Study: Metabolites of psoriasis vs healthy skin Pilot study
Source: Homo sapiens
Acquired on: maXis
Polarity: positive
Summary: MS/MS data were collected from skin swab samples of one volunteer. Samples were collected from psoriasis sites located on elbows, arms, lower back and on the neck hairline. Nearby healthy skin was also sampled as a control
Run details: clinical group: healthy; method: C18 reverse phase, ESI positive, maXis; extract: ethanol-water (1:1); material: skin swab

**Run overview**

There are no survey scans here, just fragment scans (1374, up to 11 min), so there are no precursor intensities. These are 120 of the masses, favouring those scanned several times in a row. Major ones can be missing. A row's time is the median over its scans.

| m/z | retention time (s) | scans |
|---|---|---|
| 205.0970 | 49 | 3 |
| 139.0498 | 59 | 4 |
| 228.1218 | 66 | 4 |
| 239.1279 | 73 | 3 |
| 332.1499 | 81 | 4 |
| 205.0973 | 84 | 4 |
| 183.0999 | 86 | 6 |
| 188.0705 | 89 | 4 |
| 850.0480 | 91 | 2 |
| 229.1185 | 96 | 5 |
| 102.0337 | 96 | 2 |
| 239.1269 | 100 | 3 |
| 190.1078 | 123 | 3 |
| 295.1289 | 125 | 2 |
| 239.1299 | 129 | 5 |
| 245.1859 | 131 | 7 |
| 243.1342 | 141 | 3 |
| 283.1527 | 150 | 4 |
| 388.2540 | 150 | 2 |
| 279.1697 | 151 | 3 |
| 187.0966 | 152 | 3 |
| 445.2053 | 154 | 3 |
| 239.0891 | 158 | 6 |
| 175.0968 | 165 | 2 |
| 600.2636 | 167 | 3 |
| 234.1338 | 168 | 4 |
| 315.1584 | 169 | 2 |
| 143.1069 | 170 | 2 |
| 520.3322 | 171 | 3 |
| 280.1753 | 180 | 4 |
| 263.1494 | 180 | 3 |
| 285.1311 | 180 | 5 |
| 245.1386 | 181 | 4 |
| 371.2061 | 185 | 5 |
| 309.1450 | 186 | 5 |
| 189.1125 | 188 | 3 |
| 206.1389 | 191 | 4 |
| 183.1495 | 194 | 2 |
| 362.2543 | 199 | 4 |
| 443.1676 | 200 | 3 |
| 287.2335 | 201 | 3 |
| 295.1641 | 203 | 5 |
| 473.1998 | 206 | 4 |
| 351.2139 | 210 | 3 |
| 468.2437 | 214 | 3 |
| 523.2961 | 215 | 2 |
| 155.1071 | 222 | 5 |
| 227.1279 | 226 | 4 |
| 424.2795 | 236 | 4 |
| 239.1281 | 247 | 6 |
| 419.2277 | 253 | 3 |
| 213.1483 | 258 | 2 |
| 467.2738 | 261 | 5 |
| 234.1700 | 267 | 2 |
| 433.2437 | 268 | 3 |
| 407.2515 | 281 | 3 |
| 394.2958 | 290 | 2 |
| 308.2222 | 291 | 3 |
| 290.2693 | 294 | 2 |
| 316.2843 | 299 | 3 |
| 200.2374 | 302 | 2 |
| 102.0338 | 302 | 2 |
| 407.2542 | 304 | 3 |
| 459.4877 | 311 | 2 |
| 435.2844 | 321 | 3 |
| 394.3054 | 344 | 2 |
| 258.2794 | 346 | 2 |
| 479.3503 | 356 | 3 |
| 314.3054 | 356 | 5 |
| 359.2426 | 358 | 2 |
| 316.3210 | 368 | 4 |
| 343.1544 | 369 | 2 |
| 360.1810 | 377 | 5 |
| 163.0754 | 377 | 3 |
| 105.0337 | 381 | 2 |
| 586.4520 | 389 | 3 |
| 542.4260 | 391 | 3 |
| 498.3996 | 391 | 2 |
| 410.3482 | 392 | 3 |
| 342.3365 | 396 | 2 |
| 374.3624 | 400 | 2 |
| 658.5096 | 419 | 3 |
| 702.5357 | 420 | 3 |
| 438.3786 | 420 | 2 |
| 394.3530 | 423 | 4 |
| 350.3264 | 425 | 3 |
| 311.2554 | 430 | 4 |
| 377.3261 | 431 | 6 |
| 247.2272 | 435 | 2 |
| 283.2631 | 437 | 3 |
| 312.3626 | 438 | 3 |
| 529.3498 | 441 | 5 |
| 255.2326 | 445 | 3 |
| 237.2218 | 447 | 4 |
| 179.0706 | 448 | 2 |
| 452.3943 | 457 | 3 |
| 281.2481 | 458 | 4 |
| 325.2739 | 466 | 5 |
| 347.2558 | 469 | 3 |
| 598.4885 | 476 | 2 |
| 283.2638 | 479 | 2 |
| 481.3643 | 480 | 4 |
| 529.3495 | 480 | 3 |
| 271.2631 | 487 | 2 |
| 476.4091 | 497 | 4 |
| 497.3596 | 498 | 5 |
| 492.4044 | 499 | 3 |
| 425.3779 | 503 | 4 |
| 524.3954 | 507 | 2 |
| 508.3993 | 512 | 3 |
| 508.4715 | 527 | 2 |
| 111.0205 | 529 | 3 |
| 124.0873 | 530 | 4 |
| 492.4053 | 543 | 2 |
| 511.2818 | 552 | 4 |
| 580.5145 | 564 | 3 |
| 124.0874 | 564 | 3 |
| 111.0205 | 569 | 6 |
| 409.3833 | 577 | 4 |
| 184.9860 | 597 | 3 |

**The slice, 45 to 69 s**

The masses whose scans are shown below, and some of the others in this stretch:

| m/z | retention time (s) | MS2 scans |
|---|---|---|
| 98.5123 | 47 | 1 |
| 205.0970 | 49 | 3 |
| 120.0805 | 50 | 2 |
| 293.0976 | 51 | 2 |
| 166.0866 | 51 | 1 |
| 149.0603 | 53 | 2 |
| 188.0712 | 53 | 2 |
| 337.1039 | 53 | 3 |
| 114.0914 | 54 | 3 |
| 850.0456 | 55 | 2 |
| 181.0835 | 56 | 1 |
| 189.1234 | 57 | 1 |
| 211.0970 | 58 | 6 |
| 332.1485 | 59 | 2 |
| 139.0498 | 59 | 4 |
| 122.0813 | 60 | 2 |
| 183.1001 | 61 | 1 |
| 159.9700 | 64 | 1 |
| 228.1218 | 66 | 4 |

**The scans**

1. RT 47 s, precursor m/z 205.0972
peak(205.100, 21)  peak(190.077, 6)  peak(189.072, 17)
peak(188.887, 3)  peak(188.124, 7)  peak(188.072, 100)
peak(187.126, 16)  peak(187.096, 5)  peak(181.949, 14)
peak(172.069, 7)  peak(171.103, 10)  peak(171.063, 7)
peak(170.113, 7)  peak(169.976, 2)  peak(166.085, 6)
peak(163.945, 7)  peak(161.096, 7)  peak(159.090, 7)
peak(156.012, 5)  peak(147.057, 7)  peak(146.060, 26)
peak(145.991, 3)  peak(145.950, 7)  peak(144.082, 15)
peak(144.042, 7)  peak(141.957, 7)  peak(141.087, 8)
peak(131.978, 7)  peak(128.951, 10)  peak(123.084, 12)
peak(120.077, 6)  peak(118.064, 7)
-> Ion C11H13N2O2+, likely [M+H]+ of C11H12N2O2; structure open.

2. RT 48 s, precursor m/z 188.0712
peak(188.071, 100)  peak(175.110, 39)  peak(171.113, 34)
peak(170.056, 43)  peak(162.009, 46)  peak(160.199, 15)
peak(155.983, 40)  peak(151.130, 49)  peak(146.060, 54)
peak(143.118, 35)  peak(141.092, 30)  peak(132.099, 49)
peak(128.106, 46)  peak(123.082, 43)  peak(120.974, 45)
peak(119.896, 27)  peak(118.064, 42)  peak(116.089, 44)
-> Appears at about the same time as scan 1, and the two masses fit one molecule, C11H12N2O2, as [M+H]+ there and [M+H-NH3]+ here. The ion is then C11H10NO2+.

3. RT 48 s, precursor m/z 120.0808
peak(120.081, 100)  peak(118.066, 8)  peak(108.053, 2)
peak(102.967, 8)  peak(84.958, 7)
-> Ion formula C8H10N+; adduct and structure open.

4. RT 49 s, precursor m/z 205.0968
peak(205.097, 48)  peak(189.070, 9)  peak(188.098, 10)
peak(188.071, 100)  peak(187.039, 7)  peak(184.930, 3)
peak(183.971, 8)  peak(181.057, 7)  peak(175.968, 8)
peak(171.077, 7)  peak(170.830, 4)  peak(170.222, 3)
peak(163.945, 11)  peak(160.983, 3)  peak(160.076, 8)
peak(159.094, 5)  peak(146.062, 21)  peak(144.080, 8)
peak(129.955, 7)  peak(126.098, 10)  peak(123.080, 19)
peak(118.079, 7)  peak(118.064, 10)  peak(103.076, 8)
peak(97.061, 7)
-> Ion C11H13N2O2+, likely [M+H]+ of C11H12N2O2; structure open.
Candidates for C11H12N2O2 [M+H]+, with the chance of each: 2-(1H-indol-3-ylmethylamino)acetic acid, O=C(O)CNCc1c[nH]c2ccccc12: 0.17; Tryptophan, NC(Cc1c[nH]c2ccccc12)C(=O)O: 0.07; something else: 0.76
Peaks: 123.080 = C8H11O+; 144.080 = C10H10N+; 160.076 = C10H10NO+; 188.071 = C11H10NO2+; 205.097 = precursor

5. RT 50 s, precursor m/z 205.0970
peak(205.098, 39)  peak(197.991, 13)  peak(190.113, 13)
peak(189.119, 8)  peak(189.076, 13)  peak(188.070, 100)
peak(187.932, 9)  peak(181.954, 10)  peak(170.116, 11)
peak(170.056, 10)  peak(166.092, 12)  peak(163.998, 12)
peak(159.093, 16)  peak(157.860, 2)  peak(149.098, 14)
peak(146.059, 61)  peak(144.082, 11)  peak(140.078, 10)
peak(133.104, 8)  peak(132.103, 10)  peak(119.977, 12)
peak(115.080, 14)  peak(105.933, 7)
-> Ion C11H13N2O2+, likely [M+H]+ of C11H12N2O2; structure open.

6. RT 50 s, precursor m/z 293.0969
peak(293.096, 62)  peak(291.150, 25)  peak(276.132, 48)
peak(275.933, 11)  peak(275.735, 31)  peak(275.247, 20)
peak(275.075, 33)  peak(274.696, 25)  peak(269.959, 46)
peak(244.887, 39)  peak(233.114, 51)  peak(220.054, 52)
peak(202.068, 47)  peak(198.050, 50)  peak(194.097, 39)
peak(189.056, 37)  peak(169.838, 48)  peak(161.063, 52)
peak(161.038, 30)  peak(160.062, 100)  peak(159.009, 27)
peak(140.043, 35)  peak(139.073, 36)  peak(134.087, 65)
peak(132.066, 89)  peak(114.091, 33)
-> Ion formula C10H17N2O8+; adduct and structure open. A better scan would help confirm this.

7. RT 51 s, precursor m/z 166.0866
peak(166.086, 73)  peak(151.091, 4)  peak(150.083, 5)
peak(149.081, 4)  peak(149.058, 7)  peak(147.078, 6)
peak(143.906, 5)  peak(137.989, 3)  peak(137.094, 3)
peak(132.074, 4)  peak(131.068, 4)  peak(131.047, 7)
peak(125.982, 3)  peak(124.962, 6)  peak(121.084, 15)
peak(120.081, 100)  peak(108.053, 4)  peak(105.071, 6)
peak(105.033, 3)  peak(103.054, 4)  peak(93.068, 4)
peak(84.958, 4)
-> Ion formula C9H12NO2+; adduct and structure open.
Candidates, with the chance of each: Cinnamic acid, O=C(O)C=Cc1ccccc1 as [M+NH4]+: 0.24; Phenylalanine, NC(Cc1ccccc1)C(=O)O as [M+H]+: 0.10; something else: 0.66
Peaks: 103.054 = C8H7+; 120.081 = C8H10N+; 166.086 = precursor

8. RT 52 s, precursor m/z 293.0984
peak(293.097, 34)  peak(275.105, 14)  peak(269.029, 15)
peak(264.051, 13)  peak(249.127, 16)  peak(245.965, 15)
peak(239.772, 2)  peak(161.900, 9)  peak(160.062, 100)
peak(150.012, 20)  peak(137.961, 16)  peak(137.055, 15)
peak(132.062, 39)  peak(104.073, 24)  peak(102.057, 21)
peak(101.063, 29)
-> Ion formula C10H17N2O8+; adduct and structure open.

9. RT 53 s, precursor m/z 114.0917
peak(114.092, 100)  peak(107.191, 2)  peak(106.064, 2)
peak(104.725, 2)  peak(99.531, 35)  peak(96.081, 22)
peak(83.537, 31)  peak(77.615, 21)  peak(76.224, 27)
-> Ion formula C6H12NO+; adduct and structure open. A better scan would help confirm this.

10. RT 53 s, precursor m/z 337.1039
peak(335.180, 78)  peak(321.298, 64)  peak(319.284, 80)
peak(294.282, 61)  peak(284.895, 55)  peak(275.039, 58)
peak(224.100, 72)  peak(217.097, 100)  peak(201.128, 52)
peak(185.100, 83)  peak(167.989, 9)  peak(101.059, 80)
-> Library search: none. Candidate ion formulas, none certain: C16H21N2O2S2+ 0.09. Fragments with one fitting formula: 101.059 C5H9O2+.

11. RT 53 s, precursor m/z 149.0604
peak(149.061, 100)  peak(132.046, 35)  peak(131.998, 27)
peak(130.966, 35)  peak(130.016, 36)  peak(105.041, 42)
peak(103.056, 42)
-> Ion formula probably C9H9O2+. A better scan would help confirm this. Much of the strong signal is not assigned to this ion.

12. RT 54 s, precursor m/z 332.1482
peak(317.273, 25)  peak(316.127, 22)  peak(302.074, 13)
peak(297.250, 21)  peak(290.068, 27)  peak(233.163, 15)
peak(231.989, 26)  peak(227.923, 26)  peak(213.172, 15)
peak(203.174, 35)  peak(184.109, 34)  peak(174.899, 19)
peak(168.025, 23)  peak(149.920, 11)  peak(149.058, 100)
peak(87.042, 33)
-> Ion formula probably C18H22NO5+. A better scan would help confirm this. Much of the strong signal is not assigned to this ion.

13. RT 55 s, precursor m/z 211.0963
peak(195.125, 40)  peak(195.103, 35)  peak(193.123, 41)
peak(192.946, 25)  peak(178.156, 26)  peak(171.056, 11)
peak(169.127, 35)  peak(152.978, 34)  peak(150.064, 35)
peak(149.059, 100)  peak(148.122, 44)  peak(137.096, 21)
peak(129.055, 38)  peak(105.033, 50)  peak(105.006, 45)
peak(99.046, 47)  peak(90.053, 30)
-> Ion formula probably C11H15O4+. A better scan would help confirm this. Much of the strong signal is not assigned to this ion.

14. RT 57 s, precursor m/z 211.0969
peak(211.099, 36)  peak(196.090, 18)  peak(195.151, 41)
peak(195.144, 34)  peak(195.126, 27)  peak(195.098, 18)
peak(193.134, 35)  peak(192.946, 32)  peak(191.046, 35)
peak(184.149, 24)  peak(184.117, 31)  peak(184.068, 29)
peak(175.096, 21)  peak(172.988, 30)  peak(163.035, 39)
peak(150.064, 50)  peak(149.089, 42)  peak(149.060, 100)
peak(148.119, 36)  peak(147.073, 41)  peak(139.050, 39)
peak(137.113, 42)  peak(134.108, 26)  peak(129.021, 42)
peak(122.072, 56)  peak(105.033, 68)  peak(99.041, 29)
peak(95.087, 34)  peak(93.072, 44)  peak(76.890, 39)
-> Ion C11H15O4+, likely [M+H]+ of C11H14O4; structure open. Much of the strong signal is not assigned to this ion.

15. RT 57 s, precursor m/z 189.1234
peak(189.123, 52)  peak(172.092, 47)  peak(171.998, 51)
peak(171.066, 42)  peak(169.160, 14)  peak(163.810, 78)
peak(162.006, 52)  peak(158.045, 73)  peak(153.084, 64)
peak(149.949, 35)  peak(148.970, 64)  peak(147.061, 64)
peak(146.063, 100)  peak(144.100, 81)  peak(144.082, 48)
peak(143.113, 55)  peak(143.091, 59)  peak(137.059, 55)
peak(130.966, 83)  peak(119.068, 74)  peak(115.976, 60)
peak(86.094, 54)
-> Ion formula probably C8H17N2O3+. Much of the strong signal is not assigned to this ion.

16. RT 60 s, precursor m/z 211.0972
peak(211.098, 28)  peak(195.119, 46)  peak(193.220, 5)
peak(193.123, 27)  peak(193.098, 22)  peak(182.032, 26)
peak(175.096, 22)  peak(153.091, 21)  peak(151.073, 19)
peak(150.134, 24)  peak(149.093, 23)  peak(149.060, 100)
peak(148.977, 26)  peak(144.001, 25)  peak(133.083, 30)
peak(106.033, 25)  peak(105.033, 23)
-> Ion formula probably C11H15O4+. A better scan would help confirm this. Much of the strong signal is not assigned to this ion.

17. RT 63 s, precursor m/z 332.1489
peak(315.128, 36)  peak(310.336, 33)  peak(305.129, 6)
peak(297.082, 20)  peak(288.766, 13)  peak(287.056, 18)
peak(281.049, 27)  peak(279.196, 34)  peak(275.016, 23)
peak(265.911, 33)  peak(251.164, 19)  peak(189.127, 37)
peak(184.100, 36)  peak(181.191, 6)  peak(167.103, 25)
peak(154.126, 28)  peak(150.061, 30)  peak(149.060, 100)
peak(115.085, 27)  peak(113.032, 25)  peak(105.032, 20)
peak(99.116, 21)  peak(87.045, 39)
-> Ion formula probably C18H22NO5+. A better scan would help confirm this. Much of the strong signal is not assigned to this ion.

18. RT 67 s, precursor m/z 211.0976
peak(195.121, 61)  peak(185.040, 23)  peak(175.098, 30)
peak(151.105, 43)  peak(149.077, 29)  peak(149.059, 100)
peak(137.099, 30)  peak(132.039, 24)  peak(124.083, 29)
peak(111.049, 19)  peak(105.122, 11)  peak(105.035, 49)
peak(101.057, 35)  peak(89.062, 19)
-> Ion formula probably C11H15O4+. A better scan would help confirm this. Much of the strong signal is not assigned to this ion.

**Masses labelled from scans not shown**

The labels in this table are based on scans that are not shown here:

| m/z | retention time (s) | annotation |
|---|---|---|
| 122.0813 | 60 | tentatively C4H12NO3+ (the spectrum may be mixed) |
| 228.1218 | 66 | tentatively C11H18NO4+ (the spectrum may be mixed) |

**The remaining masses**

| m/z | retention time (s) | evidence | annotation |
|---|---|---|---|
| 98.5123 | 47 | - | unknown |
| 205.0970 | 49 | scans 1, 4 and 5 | probably C11H12N2O2 [M+H]+ |
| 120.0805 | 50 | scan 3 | probably C8H10N+ |
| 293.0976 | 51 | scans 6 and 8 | probably C10H17N2O8+ |
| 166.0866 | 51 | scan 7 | C9H12NO2+ |
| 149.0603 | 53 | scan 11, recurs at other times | tentatively C9H9O2+ (the spectrum may be mixed) (perhaps background, or a peak's tail) |
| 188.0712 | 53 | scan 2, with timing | probably [M+H-NH3]+ of the molecule that gives 205.0970 (C11H12N2O2) |
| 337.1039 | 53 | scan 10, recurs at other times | unknown (perhaps background, or a peak's tail) |
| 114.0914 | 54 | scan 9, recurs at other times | probably C6H12NO+ (perhaps background, or a peak's tail) |
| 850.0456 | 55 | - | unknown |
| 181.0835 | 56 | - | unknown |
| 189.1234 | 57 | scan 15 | tentatively C8H17N2O3+ (the spectrum may be mixed) |
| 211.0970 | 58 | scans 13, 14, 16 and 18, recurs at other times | probably C11H14O4 [M+H]+ (the spectrum may be mixed) (perhaps background, or a peak's tail) |
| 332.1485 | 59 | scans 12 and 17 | tentatively C18H22NO5+ (the spectrum may be mixed) |
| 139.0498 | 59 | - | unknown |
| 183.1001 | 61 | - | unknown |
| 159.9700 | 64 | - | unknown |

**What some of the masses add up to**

- At 49 s, 2 masses probably come from one molecule, C11H12N2O2: 205.0970 [M+H]+ and 188.0712 [M+H-NH3]+.